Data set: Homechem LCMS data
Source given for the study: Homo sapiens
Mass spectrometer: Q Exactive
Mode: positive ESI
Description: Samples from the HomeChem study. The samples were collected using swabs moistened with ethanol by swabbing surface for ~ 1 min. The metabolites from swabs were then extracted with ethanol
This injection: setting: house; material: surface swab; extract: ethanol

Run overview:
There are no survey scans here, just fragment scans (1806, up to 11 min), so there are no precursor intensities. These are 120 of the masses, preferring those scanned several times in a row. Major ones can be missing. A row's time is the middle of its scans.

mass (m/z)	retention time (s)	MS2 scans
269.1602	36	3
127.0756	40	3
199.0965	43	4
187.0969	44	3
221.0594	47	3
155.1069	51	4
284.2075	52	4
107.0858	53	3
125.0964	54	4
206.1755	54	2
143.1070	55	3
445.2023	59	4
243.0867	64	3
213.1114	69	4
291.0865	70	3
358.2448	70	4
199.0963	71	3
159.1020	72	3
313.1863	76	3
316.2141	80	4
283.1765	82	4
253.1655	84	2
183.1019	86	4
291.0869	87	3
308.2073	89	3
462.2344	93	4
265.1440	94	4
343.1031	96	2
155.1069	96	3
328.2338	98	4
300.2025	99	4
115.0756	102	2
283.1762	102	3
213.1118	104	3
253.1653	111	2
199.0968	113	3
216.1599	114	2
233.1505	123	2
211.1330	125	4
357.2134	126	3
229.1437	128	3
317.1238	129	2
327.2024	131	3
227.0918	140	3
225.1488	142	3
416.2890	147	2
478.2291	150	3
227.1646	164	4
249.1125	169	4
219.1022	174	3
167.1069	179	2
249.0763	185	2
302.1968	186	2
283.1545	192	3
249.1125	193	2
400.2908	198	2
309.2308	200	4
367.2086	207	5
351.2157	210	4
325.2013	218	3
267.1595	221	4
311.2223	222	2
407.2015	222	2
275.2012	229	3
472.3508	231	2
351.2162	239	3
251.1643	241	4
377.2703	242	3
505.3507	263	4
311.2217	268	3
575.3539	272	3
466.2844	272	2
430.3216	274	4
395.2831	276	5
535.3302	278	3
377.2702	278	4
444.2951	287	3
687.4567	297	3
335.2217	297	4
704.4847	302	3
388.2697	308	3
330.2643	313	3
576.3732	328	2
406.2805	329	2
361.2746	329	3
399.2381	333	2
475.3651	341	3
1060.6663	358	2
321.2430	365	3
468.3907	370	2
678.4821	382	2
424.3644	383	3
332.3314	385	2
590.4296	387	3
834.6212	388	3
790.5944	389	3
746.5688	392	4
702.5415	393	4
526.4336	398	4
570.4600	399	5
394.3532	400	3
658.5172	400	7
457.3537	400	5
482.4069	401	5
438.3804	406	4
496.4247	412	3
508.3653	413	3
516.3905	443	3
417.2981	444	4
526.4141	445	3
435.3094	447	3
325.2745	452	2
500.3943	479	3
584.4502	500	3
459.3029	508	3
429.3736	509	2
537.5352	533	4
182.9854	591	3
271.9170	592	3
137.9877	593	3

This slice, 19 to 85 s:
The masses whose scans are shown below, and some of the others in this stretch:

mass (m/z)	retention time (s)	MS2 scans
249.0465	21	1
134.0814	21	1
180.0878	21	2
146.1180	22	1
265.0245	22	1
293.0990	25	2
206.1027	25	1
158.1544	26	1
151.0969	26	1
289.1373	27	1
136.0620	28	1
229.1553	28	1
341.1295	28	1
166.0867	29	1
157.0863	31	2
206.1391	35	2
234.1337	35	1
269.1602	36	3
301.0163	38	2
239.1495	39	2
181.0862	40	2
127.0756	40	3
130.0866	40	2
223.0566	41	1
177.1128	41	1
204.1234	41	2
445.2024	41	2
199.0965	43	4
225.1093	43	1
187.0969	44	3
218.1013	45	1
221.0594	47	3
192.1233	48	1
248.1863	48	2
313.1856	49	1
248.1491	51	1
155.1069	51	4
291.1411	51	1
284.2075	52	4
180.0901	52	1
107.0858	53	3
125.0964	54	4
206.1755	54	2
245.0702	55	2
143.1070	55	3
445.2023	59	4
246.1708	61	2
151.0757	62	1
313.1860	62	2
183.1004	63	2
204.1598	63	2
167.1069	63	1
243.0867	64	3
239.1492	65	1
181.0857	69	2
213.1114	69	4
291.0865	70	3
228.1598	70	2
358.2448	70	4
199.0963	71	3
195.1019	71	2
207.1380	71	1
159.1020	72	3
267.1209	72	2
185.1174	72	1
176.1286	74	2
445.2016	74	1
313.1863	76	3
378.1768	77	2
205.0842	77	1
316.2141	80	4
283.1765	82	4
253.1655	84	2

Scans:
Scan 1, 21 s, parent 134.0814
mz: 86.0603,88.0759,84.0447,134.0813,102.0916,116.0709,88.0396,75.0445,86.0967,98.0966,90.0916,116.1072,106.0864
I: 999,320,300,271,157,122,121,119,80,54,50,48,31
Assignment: Ion C5H12NO3+, likely [M+H]+ of C5H11NO3; structure open.
Peaks:
- 75.0445: C3H7O2+
- 84.0447: C4H6NO+
- 86.0603: C4H8NO+
- 88.0396: C3H6NO2+
- 88.0759: C4H10NO+
- 90.0916: C4H12NO+
- 116.0709: C5H10NO2+
- 134.0813: C5H12NO3+ (precursor)

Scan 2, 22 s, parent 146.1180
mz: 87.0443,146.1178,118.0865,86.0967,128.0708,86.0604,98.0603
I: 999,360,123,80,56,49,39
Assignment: Composition C7H16NO2+; not identified further. Likely class: Carboxylic acids and derivatives.
Peaks:
- 86.0604: C4H8NO+
- 86.0967: C5H12N+
- 87.0443: C4H7O2+
- 118.0865: C5H12NO2+
- 146.1178: C7H16NO2+ (precursor)

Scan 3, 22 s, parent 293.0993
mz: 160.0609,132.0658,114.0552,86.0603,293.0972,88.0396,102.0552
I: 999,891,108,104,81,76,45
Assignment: EDTA, C10H16N2O8, [M+H]+, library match (level 2). SMILES O=C(O)CN(CCN(CC(=O)O)CC(=O)O)CC(=O)O. (Organic acids and derivatives > Carboxylic acids and derivatives).
Peaks:
- 86.0603: C4H8NO+
- 88.0396: C3H6NO2+
- 102.0552: C4H8NO2+
- 114.0552: C5H8NO2+
- 132.0658: C5H10NO3+
- 160.0609: C6H10NO4+
- 293.0972: C10H17N2O8+ (precursor)

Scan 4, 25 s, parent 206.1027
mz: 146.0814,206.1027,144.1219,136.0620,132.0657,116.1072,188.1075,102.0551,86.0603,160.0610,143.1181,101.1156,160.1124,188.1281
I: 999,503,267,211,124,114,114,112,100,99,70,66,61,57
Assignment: Ion C8H16NO5+, likely [M+H]+ of C8H15NO5; structure open. Likely class: Carboxylic acids and derivatives.
Peaks:
- 86.0603: C4H8NO+
- 102.0551: C4H8NO2+
- 116.1072: C6H14NO+
- 132.0657: C5H10NO3+
- 146.0814: C6H12NO3+
- 160.0610: C6H10NO4+
- 206.1027: C8H16NO5+ (precursor)

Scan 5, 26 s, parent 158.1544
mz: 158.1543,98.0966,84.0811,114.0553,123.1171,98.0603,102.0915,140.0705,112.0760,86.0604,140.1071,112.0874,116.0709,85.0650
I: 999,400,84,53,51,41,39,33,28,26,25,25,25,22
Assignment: Ion C9H20NO+, likely [M+H]+ of C9H19NO; structure open.
Peaks:
- 84.0811: C5H10N+
- 85.0650: C5H9O+
- 86.0604: C4H8NO+
- 98.0966: C6H12N+
- 102.0915: C5H12NO+
- 123.1171: C9H15+
- 158.1543: C9H20NO+ (precursor)

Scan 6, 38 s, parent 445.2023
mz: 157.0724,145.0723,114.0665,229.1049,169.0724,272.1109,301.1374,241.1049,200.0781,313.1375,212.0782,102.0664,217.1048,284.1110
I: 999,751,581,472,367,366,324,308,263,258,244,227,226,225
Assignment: Fragments with one fitting formula: 169.0724 C6H9N4O2+, 114.0665 C4H8N3O+, 102.0664 C3H8N3O+. Ranked ion formulas (unconfirmed): C21H29N6O3S+, score 0.33.

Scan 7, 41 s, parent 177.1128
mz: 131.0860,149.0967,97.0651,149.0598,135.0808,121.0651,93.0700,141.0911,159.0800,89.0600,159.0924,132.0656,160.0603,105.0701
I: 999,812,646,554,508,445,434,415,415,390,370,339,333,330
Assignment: Ion C8H17O4+, likely [M+H]+ of C8H16O4; structure open.

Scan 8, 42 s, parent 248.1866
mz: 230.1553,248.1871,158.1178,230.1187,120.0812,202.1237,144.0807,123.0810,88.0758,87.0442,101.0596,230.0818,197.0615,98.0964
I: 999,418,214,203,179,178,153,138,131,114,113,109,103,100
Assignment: Best ion formula, uncertain: C12H26NO4+. This scan alone may not settle the call.

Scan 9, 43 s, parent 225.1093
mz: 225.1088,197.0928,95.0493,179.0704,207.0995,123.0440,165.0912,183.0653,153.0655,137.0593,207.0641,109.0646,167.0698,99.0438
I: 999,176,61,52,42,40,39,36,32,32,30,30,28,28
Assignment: Best ion formula, uncertain: C10H18NaO4+. This scan alone may not settle the call.
Peaks:
- 95.0493: C6H7O+
- 99.0438: C5H7O2+
- 109.0646: C7H9O+
- 123.0440: C7H7O2+
- 137.0593: C8H9O2+
- 165.0912: C10H13O2+
- 207.0995: C10H16NaO3+
- 225.1088: C10H18NaO4+ (precursor)

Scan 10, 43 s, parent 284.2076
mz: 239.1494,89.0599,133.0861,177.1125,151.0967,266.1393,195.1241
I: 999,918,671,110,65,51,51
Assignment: [M+NH4]+ of C12H26O6; best candidate, uncertain: 3,6,9,12,15-Pentaoxaheptadecan-1-ol, CCOCCOCCOCCOCCOCCO. Likely class: Organooxygen compounds.
Possible structures for C12H26O6 [M+NH4]+ (probability):
- 3,6,9,12,15-Pentaoxaheptadecan-1-ol, CCOCCOCCOCCOCCOCCO, p=0.54
- not listed, p=0.46
Peaks:
- 89.0599: C4H9O2+
- 133.0861: C6H13O3+
- 151.0967: C6H15O4+
- 239.1494: C10H23O6+

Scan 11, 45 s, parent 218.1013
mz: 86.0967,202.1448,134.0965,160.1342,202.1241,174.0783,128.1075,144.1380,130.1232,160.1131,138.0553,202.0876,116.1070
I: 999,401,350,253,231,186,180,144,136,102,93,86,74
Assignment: Fragments with one fitting formula: 134.0965 C9H12N+, 130.1232 C7H16NO+, 128.1075 C7H14NO+, 116.1070 C6H14NO+, 86.0967 C5H12N+. Commonly read as 86.0967 (leucine or isoleucine immonium), though other structures fit.

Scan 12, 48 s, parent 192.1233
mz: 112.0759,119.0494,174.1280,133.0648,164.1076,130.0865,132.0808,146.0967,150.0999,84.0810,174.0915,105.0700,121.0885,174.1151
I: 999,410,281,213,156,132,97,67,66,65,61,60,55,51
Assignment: Best ion formula, uncertain: C8H18NO4+.
Possible structures for C8H17NO4 [M+H]+ (probability):
- 4-[2-(2-hydroxyethoxy)ethylamino]butanoic acid, O=C(O)CCCNCCOCCO, p=0.44
- CC(C)C(NC(C)C(O)O)C(=O)O, p=0.09
- not listed, p=0.47
Peaks:
- 84.0810: C5H10N+
- 112.0759: C6H10NO+
- 130.0865: C6H12NO2+

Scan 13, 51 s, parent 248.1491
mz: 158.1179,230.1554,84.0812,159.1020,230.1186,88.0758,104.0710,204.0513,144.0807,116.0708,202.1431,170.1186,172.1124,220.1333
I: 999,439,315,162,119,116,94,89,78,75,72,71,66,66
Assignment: Best ion formula, uncertain: C11H22NO5+.
Peaks:
- 84.0812: C5H10N+
- 88.0758: C4H10NO+
- 104.0710: C4H10NO2+
- 116.0708: C5H10NO2+
- 144.0807: C10H10N+
- 158.1179: C8H16NO2+
- 159.1020: C8H15O3+
- 170.1186: C9H16NO2+
- 202.1431: C10H20NO3+

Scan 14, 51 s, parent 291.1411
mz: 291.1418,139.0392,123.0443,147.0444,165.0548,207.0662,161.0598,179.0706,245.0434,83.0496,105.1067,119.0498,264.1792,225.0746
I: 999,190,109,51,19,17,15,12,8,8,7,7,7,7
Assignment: Fragments with one fitting formula: 123.0443 C7H7O2+. Ranked ion formulas (unconfirmed): C11H24NaO7+, score 0.10.

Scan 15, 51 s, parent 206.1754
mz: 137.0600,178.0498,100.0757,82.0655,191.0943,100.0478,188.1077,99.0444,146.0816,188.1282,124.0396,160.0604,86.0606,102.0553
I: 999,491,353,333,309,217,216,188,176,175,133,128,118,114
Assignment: Best ion formula, uncertain: C10H24NO3+. This scan alone may not settle the call.

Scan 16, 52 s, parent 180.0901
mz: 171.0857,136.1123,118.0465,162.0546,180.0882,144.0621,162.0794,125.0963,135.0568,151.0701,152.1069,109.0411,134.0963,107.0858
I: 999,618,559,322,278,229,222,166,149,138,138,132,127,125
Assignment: Mass differences fit H2O to 162.0794. Fragments with one fitting formula: 134.0963 C9H12N+, 107.0858 C8H11+.

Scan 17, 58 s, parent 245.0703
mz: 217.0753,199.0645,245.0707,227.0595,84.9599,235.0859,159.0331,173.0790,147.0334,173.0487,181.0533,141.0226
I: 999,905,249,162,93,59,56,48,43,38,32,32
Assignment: Reads as metal adduct ion.

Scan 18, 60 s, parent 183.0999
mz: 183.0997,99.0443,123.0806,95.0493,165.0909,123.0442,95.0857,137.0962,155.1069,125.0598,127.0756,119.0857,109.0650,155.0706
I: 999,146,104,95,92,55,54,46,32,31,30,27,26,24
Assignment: Fragments with one fitting formula: 155.1069 C9H15O2+, 137.0962 C9H13O+, 127.0756 C7H11O2+, 125.0598 C7H9O2+, 123.0806 C8H11O+, 123.0442 C7H7O2+, 119.0857 C9H11+, 109.0650 C7H9O+, 99.0443 C5H7O2+, 95.0857 C7H11+, 95.0493 C6H7O+.

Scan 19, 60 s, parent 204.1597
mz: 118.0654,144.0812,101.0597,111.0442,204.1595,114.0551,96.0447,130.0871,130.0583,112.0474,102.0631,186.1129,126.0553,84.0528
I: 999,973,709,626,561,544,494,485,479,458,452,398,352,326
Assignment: Best ion formula, uncertain: C10H22NO3+.

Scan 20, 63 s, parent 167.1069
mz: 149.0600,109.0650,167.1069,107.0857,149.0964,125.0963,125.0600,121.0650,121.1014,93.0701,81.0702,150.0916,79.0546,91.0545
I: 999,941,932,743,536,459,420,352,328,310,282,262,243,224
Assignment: Composition C10H15O2+; not identified further.
Peaks:
- 79.0546: C6H7+
- 81.0702: C6H9+
- 91.0545: C7H7+
- 93.0701: C7H9+
- 107.0857: C8H11+
- 109.0650: C7H9O+
- 121.0650: C8H9O+
- 121.1014: C9H13+
- 125.0600: C7H9O2+
- 149.0964: C10H13O+
- 167.1069: C10H15O2+ (precursor)

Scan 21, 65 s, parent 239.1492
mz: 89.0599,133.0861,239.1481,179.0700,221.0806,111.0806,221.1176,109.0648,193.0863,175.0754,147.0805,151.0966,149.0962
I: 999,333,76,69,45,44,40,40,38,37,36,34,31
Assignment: [M+H]+ of C10H22O6, probably pentaethylene glycol, OCCOCCOCCOCCOCCO.
Possible structures for C10H22O6 [M+H]+ (probability):
- pentaethylene glycol, OCCOCCOCCOCCOCCO, p=0.84
- not listed, p=0.16
Peaks:
- 89.0599: C4H9O2+
- 109.0648: C7H9O+
- 111.0806: C7H11O+
- 133.0861: C6H13O3+
- 239.1481: C10H23O6+ (precursor)

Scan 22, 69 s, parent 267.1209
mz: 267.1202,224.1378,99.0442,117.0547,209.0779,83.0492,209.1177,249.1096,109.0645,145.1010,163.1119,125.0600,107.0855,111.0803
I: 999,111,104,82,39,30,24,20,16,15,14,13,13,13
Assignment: Best ion formula, uncertain: C12H20NaO5+. Another ion of the same compound would help confirm this.
Peaks:
- 83.0492: C5H7O+
- 99.0442: C5H7O2+
- 107.0855: C8H11+
- 109.0645: C7H9O+
- 111.0803: C7H11O+
- 117.0547: C5H9O3+
- 125.0600: C7H9O2+
- 145.1010: C11H13+
- 163.1119: C11H15O+
- 209.0779: C9H14NaO4+
- 209.1177: C12H17O3+
- 249.1096: C12H18NaO4+
- 267.1202: C12H20NaO5+ (precursor)

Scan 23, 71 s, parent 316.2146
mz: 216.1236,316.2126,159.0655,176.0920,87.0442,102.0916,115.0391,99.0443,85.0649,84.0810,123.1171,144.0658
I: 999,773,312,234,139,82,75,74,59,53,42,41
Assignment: Fragments with one fitting formula: 115.0391 C5H7O3+, 102.0916 C5H12NO+, 99.0443 C5H7O2+, 87.0442 C4H7O2+, 85.0649 C5H9O+, 84.0810 C5H10N+.

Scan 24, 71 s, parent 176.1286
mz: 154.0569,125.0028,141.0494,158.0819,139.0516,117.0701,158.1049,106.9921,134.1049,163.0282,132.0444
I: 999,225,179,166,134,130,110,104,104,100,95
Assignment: Composition C8H18NO3+; not identified further. This scan alone may not settle the call.

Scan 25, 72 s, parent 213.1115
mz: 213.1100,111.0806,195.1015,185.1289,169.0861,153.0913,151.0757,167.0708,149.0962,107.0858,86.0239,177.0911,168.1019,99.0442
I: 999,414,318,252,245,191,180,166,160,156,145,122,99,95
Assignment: Mass differences fit H2O to 195.1015, 2 H2O to 177.0911, C2H4O2 to 153.0913, CH2O2 + H2O to 149.0962. Fragments with one fitting formula: 167.0708 C9H11O3+, 149.0962 C10H13O+, 111.0806 C7H11O+, 107.0858 C8H11+, 99.0442 C5H7O2+.

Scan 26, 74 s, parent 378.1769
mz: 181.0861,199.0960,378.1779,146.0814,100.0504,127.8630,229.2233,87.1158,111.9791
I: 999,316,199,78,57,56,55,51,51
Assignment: Best ion formula, uncertain: C16H28NO9+.
Peaks:
- 146.0814: C6H12NO3+
- 181.0861: C10H13O3+
- 199.0960: C10H15O4+
- 378.1779: C16H28NO9+ (precursor)

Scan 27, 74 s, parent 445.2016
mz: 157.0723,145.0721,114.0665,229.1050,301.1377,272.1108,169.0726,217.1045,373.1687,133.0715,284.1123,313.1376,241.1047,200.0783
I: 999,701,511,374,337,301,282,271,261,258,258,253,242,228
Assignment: Fragments with one fitting formula: 114.0665 C4H8N3O+. Ranked ion formulas (unconfirmed): C19H30N6NaO3S+, score 0.18.

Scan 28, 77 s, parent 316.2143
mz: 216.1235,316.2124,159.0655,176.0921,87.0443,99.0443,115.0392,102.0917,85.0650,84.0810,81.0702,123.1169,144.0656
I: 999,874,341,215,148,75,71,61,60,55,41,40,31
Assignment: [M+H]+ of C16H29NO5; best candidate, uncertain: COC(=O)CCC(=O)OCCN1C(C)(C)CC(O)CC1(C)C.
Possible structures for C16H29NO5 [M+H]+ (probability):
- COC(=O)CCC(=O)OCCN1C(C)(C)CC(O)CC1(C)C, p=0.65
- C=C(CC(=O)OC)OOCCN1C(C)(C)CC(O)CC1(C)C, p=0.06
- COC(=O)CCC(=O)OCCN1C(C)(C)CCC(O)C1(C)C, p=0.03
- not listed, p=0.26
Peaks:
- 81.0702: C6H9+
- 84.0810: C5H10N+
- 85.0650: C5H9O+
- 87.0443: C4H7O2+
- 99.0443: C5H7O2+
- 102.0917: C5H12NO+
- 115.0392: C5H7O3+
- 159.0655: C7H11O4+
- 176.0921: C7H14NO4+
- 216.1235: C10H18NO4+
- 316.2124: C16H30NO5+ (precursor)

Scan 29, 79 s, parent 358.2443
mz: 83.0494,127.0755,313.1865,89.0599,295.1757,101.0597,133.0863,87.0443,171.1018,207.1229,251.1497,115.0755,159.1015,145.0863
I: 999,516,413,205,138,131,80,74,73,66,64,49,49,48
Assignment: Best ion formula, uncertain: C15H36NO8+.
Peaks:
- 83.0494: C5H7O+
- 87.0443: C4H7O2+
- 89.0599: C4H9O2+
- 101.0597: C5H9O2+
- 115.0755: C6H11O2+
- 127.0755: C7H11O2+
- 133.0863: C6H13O3+
- 145.0863: C7H13O3+
- 159.1015: C8H15O3+
- 171.1018: C9H15O3+
- 295.1757: C13H27O7+
- 313.1865: C13H29O8+

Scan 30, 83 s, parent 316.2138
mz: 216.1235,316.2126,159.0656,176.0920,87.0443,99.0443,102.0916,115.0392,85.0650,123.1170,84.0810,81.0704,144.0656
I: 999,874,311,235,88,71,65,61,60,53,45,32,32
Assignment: [M+H]+ of C16H29NO5; best candidate, uncertain: COC(=O)CCC(=O)OCCN1C(C)(C)CC(O)CC1(C)C.
Possible structures for C16H29NO5 [M+H]+ (probability):
- COC(=O)CCC(=O)OCCN1C(C)(C)CC(O)CC1(C)C, p=0.66
- C=C(CC(=O)OC)OOCCN1C(C)(C)CC(O)CC1(C)C, p=0.06
- COC(=O)CCC(=O)OCCN1C(C)(C)CCC(O)C1(C)C, p=0.03
- not listed, p=0.25
Peaks:
- 84.0810: C5H10N+
- 85.0650: C5H9O+
- 87.0443: C4H7O2+
- 99.0443: C5H7O2+
- 102.0916: C5H12NO+
- 115.0392: C5H7O3+
- 123.1170: C9H15+
- 159.0656: C7H11O4+
- 176.0920: C7H14NO4+
- 216.1235: C10H18NO4+
- 316.2126: C16H30NO5+ (precursor)

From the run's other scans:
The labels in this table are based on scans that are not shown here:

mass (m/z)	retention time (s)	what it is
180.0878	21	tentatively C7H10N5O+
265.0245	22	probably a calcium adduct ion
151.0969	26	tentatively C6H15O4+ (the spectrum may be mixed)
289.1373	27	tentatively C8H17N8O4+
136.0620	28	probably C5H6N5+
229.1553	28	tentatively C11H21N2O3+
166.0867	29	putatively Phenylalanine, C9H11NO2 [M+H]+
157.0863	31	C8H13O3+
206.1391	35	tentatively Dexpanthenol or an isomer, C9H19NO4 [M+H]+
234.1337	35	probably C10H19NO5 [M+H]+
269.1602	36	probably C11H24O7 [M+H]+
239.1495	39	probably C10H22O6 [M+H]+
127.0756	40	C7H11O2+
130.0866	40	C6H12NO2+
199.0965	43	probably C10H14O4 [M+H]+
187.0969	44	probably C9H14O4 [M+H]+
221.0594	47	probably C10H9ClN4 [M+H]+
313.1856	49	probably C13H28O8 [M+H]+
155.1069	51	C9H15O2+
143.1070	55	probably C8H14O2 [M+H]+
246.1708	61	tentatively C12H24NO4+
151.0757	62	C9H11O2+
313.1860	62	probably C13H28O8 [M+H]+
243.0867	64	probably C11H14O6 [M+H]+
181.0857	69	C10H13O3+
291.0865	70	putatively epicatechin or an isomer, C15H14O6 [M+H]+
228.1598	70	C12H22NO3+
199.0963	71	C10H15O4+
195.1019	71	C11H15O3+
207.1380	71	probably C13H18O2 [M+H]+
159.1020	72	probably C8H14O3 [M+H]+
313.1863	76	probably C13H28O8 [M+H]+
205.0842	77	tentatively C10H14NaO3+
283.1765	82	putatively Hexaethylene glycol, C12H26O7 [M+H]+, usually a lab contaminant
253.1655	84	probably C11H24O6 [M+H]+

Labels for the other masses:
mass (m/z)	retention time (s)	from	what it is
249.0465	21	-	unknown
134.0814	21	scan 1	probably C5H11NO3 [M+H]+
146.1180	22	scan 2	C7H16NO2+
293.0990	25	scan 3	putatively EDTA, C10H16N2O8 [M+H]+, usually a lab contaminant
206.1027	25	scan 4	probably C8H15NO5 [M+H]+
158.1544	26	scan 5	probably C9H19NO [M+H]+
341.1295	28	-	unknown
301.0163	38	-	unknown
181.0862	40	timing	probably [M+H-H2O]+ of the molecule that gives 199.0965 (C10H14O4)
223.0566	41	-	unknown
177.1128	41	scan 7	probably C8H16O4 [M+H]+
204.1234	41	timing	probably [M+NH4]+ of the molecule that gives 187.0969 (C9H14O4)
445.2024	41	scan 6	unknown
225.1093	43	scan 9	tentatively C10H18NaO4+
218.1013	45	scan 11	unknown
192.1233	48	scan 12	tentatively C8H18NO4+
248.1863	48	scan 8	tentatively C12H26NO4+
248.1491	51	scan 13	tentatively C11H22NO5+
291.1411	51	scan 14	unknown
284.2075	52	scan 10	tentatively 3,6,9,12,15-Pentaoxaheptadecan-1-ol, C12H26O6 [M+NH4]+, usually a lab contaminant
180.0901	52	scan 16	unknown
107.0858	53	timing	probably [M+H-2H2O]+ of the molecule that gives 143.1070 (C8H14O2)
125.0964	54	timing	probably [M+H-H2O]+ of the molecule that gives 143.1070 (C8H14O2)
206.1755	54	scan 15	tentatively C10H24NO3+
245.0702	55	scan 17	probably a metal adduct ion
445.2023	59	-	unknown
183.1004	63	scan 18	unknown
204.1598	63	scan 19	tentatively C10H22NO3+
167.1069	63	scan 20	C10H15O2+
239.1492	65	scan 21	likely pentaethylene glycol, C10H22O6 [M+H]+, usually a lab contaminant
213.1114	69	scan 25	unknown
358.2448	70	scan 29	tentatively C15H36NO8+
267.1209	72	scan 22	tentatively C12H20NaO5+
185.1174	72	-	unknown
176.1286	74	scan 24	probably C8H18NO3+
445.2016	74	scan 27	unknown
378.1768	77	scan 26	tentatively C16H28NO9+
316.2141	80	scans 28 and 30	tentatively COC(=O)CCC(=O)OCCN1C(C)(C)CC(O)CC1(C)C, C16H29NO5 [M+H]+, usually a lab contaminant

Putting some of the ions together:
- At 43 s, 2 masses probably come from one molecule, C10H14O4: 199.0965 [M+H]+ and 181.0862 [M+H-H2O]+.
- At 44 s, 2 masses probably come from one molecule, C9H14O4: 187.0969 [M+H]+ and 204.1234 [M+NH4]+.
- At 55 s, 3 masses probably come from one molecule, C8H14O2: 143.1070 [M+H]+, 125.0964 [M+H-H2O]+ and 107.0858 [M+H-2H2O]+.